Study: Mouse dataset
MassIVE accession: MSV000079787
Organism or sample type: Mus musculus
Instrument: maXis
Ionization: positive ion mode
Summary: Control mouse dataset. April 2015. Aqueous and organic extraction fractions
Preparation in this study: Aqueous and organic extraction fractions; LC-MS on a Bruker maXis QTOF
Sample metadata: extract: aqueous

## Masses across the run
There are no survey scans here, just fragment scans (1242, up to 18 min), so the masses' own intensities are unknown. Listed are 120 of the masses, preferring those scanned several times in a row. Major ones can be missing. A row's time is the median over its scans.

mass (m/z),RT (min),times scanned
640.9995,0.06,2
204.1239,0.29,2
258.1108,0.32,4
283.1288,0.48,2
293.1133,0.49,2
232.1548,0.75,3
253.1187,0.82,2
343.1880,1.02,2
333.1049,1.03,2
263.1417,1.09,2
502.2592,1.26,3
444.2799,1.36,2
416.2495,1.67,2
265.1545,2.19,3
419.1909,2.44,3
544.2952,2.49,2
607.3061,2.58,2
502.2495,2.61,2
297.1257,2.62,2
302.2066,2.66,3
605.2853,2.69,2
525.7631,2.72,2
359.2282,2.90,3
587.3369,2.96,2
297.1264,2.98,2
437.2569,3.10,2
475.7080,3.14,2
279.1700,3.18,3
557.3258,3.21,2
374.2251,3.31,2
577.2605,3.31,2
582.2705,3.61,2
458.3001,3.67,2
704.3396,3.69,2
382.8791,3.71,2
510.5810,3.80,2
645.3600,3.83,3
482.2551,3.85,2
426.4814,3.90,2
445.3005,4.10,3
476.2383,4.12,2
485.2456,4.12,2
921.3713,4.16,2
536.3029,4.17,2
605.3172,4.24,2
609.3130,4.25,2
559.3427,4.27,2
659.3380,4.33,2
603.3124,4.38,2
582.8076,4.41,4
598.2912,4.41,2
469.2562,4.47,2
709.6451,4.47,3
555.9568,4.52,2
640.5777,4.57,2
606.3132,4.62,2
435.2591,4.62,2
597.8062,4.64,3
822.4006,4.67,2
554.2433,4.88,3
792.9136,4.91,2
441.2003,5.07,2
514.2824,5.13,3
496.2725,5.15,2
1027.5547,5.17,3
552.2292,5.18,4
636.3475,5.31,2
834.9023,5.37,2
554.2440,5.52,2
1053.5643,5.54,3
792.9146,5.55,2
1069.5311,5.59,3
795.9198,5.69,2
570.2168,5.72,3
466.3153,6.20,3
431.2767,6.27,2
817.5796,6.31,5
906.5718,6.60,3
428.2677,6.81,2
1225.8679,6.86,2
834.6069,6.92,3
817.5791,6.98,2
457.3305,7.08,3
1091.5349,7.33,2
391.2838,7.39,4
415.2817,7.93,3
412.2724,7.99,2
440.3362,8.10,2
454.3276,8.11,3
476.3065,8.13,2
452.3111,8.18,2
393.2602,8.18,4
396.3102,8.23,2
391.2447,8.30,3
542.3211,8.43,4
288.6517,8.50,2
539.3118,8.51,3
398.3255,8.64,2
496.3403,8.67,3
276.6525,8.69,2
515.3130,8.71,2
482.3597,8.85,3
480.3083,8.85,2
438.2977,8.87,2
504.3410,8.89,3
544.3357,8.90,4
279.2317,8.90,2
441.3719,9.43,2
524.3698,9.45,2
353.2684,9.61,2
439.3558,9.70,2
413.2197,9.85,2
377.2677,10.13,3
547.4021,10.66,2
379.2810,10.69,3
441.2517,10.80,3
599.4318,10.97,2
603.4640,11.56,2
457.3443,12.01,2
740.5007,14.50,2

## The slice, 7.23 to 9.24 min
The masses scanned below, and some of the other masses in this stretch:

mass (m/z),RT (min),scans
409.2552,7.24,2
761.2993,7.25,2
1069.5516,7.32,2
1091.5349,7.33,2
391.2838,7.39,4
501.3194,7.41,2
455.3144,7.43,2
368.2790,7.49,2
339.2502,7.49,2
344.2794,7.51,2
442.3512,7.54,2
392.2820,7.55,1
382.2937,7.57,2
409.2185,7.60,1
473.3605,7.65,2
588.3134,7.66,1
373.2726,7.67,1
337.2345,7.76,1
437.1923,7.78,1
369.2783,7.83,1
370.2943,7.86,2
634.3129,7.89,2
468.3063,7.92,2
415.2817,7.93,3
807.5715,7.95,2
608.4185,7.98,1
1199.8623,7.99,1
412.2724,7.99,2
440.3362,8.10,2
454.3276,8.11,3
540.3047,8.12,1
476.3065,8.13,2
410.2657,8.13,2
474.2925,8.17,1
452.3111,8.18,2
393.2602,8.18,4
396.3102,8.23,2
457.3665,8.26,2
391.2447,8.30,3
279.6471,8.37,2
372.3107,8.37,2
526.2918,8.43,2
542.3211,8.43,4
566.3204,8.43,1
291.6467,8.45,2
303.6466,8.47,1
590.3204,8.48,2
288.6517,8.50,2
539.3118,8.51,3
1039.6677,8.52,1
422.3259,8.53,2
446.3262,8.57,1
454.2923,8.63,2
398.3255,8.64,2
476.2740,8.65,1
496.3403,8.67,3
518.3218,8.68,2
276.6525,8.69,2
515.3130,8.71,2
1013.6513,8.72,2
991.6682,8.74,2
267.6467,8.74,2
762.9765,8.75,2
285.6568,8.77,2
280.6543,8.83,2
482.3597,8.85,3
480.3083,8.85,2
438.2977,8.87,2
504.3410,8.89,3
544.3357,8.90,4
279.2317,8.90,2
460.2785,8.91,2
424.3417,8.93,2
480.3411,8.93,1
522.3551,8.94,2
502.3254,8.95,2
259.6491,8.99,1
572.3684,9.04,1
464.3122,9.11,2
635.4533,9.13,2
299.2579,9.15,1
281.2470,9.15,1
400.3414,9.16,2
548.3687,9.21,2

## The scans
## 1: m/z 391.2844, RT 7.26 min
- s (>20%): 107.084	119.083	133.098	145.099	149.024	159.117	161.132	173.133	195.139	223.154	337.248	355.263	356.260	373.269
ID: Composition C24H39O4+; not identified further.

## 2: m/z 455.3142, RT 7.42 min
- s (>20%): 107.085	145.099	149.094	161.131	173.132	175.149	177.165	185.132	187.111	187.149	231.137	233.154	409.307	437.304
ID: Composition C29H43O4+; not identified further.
Fragment ions: 437.304: C29H41O3+ | 409.307: C28H41O2+ | 233.154: C15H21O2+ | 231.137: C15H19O2+ | 187.149: C14H19+ | 187.111: C13H15O+ | 185.132: C14H17+ | 175.149: C13H19+ | 173.132: C13H17+ | 161.131: C12H17+ | 149.094: C10H13O+ | 145.099: C11H13+ | 107.085: C8H11+

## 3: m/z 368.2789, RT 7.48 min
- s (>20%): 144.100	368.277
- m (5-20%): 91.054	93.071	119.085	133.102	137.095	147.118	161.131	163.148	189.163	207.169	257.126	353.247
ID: Composition C21H38NO4+; not identified further.
Fragment ions: 368.277: precursor | 189.163: C14H21+ | 163.148: C12H19+ | 161.131: C12H17+ | 137.095: C9H13O+ | 133.102: C10H13+ | 119.085: C9H11+ | 93.071: C7H9+ | 91.054: C7H7+

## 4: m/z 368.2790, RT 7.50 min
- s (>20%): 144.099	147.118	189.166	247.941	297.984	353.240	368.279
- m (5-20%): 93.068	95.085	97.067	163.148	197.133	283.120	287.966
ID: Tentative composition C21H38NO4+. Some main peaks are unassigned, so the spectrum may be mixed.

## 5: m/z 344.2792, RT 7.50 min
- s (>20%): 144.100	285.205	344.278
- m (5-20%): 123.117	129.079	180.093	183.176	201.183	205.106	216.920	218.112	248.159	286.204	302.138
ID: Composition C19H38NO4+; not identified further. Class: Fatty Acyls.
Fragment ions: 344.278: precursor | 285.205: C16H29O4+ | 201.183: C12H25O2+ | 144.100: C7H14NO2+ | 123.117: C9H15+

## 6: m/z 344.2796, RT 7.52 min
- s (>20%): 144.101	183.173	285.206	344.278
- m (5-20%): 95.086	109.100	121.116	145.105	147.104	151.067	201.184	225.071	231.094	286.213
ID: Composition C19H38NO4+; not identified further.

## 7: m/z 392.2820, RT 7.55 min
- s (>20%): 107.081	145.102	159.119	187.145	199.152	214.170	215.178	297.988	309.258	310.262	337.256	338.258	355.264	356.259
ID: Precursor loses 2 H2O to 356.259. No confident formula. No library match.

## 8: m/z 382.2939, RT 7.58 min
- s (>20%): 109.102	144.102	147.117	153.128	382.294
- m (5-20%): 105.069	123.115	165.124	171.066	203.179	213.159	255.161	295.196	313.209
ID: Tentative composition C22H40NO4+.

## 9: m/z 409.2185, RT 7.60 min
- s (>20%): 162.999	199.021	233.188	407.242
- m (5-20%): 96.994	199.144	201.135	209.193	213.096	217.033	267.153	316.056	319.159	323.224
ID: Precursor loses C6H8O6 to 233.188. No confident formula. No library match.

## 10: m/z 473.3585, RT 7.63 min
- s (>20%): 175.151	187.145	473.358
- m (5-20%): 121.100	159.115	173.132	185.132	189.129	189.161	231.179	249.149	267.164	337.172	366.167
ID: Tentative composition C30H49O4+. A better scan would help confirm this.

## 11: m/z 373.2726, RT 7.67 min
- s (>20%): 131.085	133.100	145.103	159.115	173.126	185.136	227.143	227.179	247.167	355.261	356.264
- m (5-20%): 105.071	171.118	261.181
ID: Composition C24H37O3+; not identified further. Class: Steroids and steroid derivatives.
Fragment ions: 355.261: C24H35O2+ | 247.167: C16H23O2+ | 227.179: C17H23+ | 227.143: C16H19O+ | 171.118: C13H15+ | 159.115: C12H15+ | 133.100: C10H13+ | 131.085: C10H11+

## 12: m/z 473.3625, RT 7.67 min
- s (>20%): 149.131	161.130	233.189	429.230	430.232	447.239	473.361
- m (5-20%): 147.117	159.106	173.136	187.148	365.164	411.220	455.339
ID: Tentative composition C30H49O4+. Some main peaks are unassigned, so the spectrum may be mixed.

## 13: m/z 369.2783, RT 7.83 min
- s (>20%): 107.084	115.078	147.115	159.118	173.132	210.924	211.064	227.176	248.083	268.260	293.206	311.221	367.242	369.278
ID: Tentative composition C25H37O2+. Some main peaks are unassigned, so the spectrum may be mixed.

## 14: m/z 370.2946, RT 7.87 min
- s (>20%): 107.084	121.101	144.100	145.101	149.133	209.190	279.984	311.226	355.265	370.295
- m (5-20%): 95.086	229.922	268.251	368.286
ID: Tentative composition C21H40NO4+.

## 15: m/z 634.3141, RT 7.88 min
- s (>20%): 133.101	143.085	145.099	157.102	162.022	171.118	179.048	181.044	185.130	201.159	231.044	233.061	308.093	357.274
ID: No confident formula. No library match.

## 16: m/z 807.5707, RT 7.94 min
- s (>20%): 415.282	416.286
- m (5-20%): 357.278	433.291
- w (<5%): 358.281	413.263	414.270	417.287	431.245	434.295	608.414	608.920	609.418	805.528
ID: Composition C48H80NaO8+; not identified further. Class: Steroids and steroid derivatives.

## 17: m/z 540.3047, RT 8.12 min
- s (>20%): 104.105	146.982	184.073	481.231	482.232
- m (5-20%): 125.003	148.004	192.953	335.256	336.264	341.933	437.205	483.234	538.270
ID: Composition C26H48NNaO7P+; not identified further. Class: Glycerophospholipids.
Fragment ions: 481.231: C23H39NaO7P+ | 437.205: C21H35NaO6P+ | 192.953: C4H2O7P+ | 146.982: C2H5NaO4P+ | 104.105: C5H14NO+

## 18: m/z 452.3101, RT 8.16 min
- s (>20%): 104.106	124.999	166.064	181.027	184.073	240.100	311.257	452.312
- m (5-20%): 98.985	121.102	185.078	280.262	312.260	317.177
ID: A weak lead: LPC O-14:1, C22H46NO6P, [M+H]+.
Fragment ions: 452.312: precursor | 311.257: C19H35O3+ | 280.262: C18H34NO+ | 184.073: C5H15NO4P+ | 124.999: C2H6O4P+ | 104.106: C5H14NO+ | 98.985: H4O4P+

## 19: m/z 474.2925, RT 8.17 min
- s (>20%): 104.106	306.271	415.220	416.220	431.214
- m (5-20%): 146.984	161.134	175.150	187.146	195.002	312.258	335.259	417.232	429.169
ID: Comes out with scan 18, and together they fit one molecule, C22H46NO6P, as [M+H]+ there and [M+Na]+ here. Likely the lipid LPC O-14:1 (C22H46NO6P, [M+Na]+).
Fragment ions: 415.220: C19H37NaO6P+ | 335.259: C21H35O3+ | 195.002: C3H9NaO6P+ | 146.984: C4H4O4P+ | 104.106: C5H14NO+

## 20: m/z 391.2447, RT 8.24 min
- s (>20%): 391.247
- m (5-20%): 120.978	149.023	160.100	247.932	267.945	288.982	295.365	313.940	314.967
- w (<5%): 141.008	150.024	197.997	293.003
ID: Tentative composition C21H36NaO5+. A better scan would help confirm this.

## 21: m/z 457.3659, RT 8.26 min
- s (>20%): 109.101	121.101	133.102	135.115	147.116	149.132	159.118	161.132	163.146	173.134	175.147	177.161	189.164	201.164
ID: Composition C30H49O3+; not identified further.
Fragment ions: 201.164: C15H21+ | 189.164: C14H21+ | 175.147: C13H19+ | 163.146: C12H19+ | 161.132: C12H17+ | 159.118: C12H15+ | 149.132: C11H17+ | 147.116: C11H15+ | 135.115: C10H15+ | 133.102: C10H13+ | 121.101: C9H13+ | 109.101: C8H13+

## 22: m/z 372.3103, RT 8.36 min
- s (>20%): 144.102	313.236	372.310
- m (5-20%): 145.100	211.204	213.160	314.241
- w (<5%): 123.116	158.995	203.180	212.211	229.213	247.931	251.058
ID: Composition C21H42NO4+; not identified further. Class: Fatty Acyls.
Fragment ions: 372.310: precursor | 313.236: C18H33O4+ | 211.204: C14H27O+ | 203.180: C15H23+ | 145.100: C11H13+ | 144.102: C7H14NO2+ | 123.116: C9H15+

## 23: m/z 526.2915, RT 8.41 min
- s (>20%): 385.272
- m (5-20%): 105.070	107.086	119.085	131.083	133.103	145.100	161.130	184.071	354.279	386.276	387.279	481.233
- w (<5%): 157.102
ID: Composition C27H45NO7P+; not identified further. Class: Glycerophospholipids.
Fragment ions: 481.233: C25H38O7P+ | 385.272: C25H37O3+ | 184.071: C5H15NO4P+ | 145.100: C11H13+ | 119.085: C9H11+ | 107.086: C8H11+ | 105.070: C8H9+

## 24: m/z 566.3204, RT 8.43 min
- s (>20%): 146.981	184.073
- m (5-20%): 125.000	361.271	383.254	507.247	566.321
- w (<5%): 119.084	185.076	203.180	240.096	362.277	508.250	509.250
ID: Composition C28H50NNaO7P+; not identified further. Class: Glycerophospholipids.
Fragment ions: 507.247: C25H41NaO7P+ | 146.981: C2H5NaO4P+

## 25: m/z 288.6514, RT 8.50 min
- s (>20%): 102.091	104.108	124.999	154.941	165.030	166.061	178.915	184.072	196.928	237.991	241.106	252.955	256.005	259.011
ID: No confident formula. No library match.

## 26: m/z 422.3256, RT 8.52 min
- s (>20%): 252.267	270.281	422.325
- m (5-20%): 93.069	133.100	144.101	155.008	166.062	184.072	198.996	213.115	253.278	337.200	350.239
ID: Candidate ion formulas, none certain: C25H44NO4+ 0.64. If C25H44NO4+: fragments: 270.281 C17H36NO+, 252.267 C17H34N+, 144.101 C7H14NO2+, 133.100 C10H13+, 93.069 C7H9+. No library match.

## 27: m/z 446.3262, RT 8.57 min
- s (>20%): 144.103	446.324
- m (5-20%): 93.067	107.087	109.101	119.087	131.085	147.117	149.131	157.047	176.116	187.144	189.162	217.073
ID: Tentative composition C27H44NO4+.

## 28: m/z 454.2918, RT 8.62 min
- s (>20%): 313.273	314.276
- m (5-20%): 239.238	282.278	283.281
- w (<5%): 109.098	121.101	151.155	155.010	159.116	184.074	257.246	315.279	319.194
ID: Lipid: LPE 16:0 (C21H44NO7P, [M+H]+). Branching and the place of the chain on the backbone are not determined.
Fragment ions: 313.273: C19H37O3+ | 282.278: C18H36NO+ | 257.246: C16H33O2+ | 239.238: C16H31O+ | 155.010: C3H8O5P+

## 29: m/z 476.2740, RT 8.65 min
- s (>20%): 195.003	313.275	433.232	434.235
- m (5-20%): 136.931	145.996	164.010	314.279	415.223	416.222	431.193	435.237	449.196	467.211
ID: Elutes with scan 28, and together they fit one molecule, C21H44NO7P, as [M+H]+ there and [M+Na]+ here. Tentative: LPE 16:0 (C21H44NO7P, [M+Na]+). (lysophosphatidylethanolamine).
Fragment ions: 433.232: C19H39NaO7P+ | 415.223: C19H37NaO6P+ | 313.275: C19H37O3+ | 195.003: C3H9NaO6P+

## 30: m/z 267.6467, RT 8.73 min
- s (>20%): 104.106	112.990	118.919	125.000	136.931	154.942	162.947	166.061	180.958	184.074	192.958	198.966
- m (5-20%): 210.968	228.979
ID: Reads as inorganic or metal-containing ion. A better scan would help confirm this.

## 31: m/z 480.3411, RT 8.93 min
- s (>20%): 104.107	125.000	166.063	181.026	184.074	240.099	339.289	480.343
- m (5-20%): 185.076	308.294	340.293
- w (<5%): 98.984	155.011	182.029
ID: Ion C24H51NO6P+, likely [M+H]+ of C24H50NO6P; structure open. Class: Glycerophospholipids.
Fragment ions: 480.343: precursor | 339.289: C21H39O3+ | 308.294: C20H38NO+ | 166.063: C5H13NO3P+ | 155.011: C3H8O5P+ | 125.000: C2H6O4P+ | 104.107: C5H14NO+ | 98.984: H4O4P+

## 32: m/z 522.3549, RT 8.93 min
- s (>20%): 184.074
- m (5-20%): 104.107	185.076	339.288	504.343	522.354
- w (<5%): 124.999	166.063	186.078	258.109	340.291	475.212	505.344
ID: [M+H]+ of LPC 18:1, C26H52NO7P (rule-based lipid annotation). The chain is known only by its carbons and double bonds.
Fragment ions: 522.354: precursor | 504.343: C26H51NO6P+ | 339.288: C21H39O3+ | 104.107: C5H14NO+

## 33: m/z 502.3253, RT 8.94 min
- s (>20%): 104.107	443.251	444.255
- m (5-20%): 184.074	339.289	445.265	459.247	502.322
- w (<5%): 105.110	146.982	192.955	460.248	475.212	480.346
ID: Appears at about the same time as scan 31, and the two masses fit one molecule, C24H50NO6P, as [M+H]+ there and [M+Na]+ here. That would make the ion C24H50NNaO6P+.
Fragment ions: 502.322: precursor | 445.265: C21H43NaO6P+ | 443.251: C21H41NaO6P+ | 339.289: C21H39O3+ | 146.982: C2H5NaO4P+ | 104.107: C5H14NO+

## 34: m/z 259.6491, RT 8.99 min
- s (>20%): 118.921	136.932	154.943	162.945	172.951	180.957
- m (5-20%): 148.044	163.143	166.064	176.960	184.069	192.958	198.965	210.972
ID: Reads as inorganic or metal-containing ion. A better scan would help confirm this.

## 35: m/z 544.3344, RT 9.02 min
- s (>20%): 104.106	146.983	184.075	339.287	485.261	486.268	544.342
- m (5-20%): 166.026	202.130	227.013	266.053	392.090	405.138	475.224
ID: Comes out with scan 32, and together they fit one molecule, C26H52NO7P, as [M+H]+ there and [M+Na]+ here. A weak lead: LPC 18:1, C26H52NO7P, [M+Na]+.
Fragment ions: 544.342: precursor | 485.261: C23H43NaO7P+ | 184.075: C12H10NO+ | 104.106: C5H14NO+

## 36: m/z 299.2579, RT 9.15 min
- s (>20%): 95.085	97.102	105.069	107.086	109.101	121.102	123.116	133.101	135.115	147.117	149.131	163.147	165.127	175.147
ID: Composition C18H35O3+; not identified further.
Fragment ions: 163.147: C12H19+ | 149.131: C11H17+ | 147.117: C11H15+ | 135.115: C10H15+ | 133.101: C10H13+ | 123.116: C9H15+ | 121.102: C9H13+ | 109.101: C8H13+ | 107.086: C8H11+ | 105.069: C8H9+ | 97.102: C7H13+ | 95.085: C7H11+

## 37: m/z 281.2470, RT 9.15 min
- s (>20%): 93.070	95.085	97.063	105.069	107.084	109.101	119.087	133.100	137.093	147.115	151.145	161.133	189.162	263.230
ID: Ion C18H33O2+, likely [M+H]+ of C18H32O2; structure open.
Fragment ions: 147.115: C11H15+ | 133.100: C10H13+ | 109.101: C8H13+ | 107.084: C8H11+ | 105.069: C8H9+ | 97.063: C6H9O+ | 95.085: C7H11+ | 93.070: C7H9+

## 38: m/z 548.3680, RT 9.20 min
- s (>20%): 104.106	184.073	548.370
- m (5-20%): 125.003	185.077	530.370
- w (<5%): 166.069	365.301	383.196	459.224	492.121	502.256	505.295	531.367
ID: Fragments are those of a lysophosphatidylcholine. Mass fits LPC 20:2, C28H54NO7P, as [M+H]+. Double-bond position and branching are not determined.
Fragment ions: 548.370: precursor | 365.301: C23H41O3+ | 184.073: C5H15NO4P+ | 104.106: C5H14NO+

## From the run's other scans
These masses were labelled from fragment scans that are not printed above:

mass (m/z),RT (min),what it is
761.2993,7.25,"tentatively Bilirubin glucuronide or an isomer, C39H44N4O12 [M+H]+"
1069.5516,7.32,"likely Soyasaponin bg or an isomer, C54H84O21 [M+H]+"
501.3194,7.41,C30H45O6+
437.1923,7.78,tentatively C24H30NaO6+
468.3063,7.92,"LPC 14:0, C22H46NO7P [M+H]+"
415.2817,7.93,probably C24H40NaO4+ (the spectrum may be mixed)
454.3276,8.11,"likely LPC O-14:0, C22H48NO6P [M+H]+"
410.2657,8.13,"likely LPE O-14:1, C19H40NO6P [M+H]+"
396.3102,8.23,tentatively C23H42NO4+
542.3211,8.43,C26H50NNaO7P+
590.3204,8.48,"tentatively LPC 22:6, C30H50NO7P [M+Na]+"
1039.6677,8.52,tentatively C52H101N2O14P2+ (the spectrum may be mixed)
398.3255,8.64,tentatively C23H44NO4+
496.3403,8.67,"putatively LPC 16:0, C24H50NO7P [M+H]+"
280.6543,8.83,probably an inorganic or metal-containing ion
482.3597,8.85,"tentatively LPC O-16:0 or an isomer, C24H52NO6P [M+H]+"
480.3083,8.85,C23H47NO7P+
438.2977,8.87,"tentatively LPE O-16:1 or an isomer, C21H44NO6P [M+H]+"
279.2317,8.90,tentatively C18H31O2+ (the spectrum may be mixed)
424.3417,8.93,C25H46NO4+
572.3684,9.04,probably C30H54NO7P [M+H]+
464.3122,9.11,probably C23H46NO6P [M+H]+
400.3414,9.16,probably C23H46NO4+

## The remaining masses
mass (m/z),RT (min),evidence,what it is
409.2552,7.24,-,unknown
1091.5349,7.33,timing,probably [M+Na]+ of the molecule that gives 1069.5516 (likely Soyasaponin bg or an isomer)
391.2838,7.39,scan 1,probably C24H39O4+
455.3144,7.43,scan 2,C29H43O4+
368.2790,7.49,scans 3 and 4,C21H38NO4+
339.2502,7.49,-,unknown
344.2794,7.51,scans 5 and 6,C19H38NO4+
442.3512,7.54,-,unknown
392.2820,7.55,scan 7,unknown
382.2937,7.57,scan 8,tentatively C22H40NO4+
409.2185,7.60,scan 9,unknown
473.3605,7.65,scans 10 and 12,tentatively C30H49O4+
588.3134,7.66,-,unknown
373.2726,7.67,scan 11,C24H37O3+
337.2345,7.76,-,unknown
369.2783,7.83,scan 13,tentatively C25H37O2+ (the spectrum may be mixed)
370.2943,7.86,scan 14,tentatively C21H40NO4+
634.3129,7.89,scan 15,unknown
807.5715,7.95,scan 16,C48H80NaO8+
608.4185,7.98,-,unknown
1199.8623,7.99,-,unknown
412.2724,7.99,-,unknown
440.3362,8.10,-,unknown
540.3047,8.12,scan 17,C26H48NNaO7P+
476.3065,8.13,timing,probably [M+Na]+ of the molecule that gives 454.3276 (likely LPC O-14:0)
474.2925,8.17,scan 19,"likely LPC O-14:1, C22H46NO6P [M+Na]+"
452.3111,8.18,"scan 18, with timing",probably [M+H]+ of the molecule that gives 474.2925 (likely LPC O-14:1)
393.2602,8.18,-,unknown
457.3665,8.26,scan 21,C30H49O3+
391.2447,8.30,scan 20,tentatively C21H36NaO5+
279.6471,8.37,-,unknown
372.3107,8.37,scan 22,C21H42NO4+
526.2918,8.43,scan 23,C27H45NO7P+
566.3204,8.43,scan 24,C28H50NNaO7P+
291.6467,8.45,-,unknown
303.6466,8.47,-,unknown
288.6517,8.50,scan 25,unknown
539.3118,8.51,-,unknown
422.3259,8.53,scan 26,unknown
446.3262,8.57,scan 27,tentatively C27H44NO4+
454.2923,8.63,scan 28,"LPE 16:0, C21H44NO7P [M+H]+"
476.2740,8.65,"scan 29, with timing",probably [M+Na]+ of the molecule that gives 454.2923 (LPE 16:0)
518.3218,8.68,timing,probably [M+Na]+ of the molecule that gives 496.3403 (putatively LPC 16:0)
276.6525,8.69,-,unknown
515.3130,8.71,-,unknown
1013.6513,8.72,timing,probably [2M+Na]+ of the molecule that gives 496.3403 (putatively LPC 16:0)
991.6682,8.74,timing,probably [2M+H]+ of the molecule that gives 496.3403 (putatively LPC 16:0)
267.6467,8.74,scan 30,probably an inorganic or metal-containing ion
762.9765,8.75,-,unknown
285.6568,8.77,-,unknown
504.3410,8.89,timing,probably [M+Na]+ of the molecule that gives 482.3597 (tentatively LPC O-16:0 or an isomer)
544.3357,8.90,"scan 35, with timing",probably [M+Na]+ of the molecule that gives 522.3551 (LPC 18:1)
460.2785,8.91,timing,probably [M+Na]+ of the molecule that gives 438.2977 (tentatively LPE O-16:1 or an isomer)
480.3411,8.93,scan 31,probably C24H50NO6P [M+H]+
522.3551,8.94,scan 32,"LPC 18:1, C26H52NO7P [M+H]+"
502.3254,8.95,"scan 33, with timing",probably [M+Na]+ of the molecule that gives 480.3411 (C24H50NO6P)
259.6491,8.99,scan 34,probably an inorganic or metal-containing ion
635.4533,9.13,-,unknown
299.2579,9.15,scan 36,C18H35O3+
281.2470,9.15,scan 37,probably C18H32O2 [M+H]+
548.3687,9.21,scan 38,"LPC 20:2, C28H54NO7P [M+H]+"

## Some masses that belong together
- At 7.32 min, 2 masses probably come from one molecule, likely Soyasaponin bg or an isomer (C54H84O21): 1069.5516 [M+H]+ and 1091.5349 [M+Na]+.
- At 8.11 min, 2 masses probably come from one molecule, likely LPC O-14:0 (C22H48NO6P): 454.3276 [M+H]+ and 476.3065 [M+Na]+.
- At 8.17 min, 2 masses probably come from one molecule, likely LPC O-14:1 (C22H46NO6P): 474.2925 [M+Na]+ and 452.3111 [M+H]+.
- At 8.63 min, 2 masses probably come from one molecule, LPE 16:0 (C21H44NO7P): 454.2923 [M+H]+ and 476.2740 [M+Na]+.
- At 8.67 min, 4 masses probably come from one molecule, putatively LPC 16:0 (C24H50NO7P): 496.3403 [M+H]+, 518.3218 [M+Na]+, 991.6682 [2M+H]+ and 1013.6513 [2M+Na]+.
- At 8.85 min, 2 masses probably come from one molecule, tentatively LPC O-16:0 or an isomer (C24H52NO6P): 482.3597 [M+H]+ and 504.3410 [M+Na]+.
- At 8.87 min, 2 masses probably come from one molecule, tentatively LPE O-16:1 or an isomer (C21H44NO6P): 438.2977 [M+H]+ and 460.2785 [M+Na]+.
- At 8.93 min, 2 masses probably come from one molecule, C24H50NO6P: 480.3411 [M+H]+ and 502.3254 [M+Na]+.
- At 8.94 min, 2 masses probably come from one molecule, LPC 18:1 (C26H52NO7P): 522.3551 [M+H]+ and 544.3357 [M+Na]+.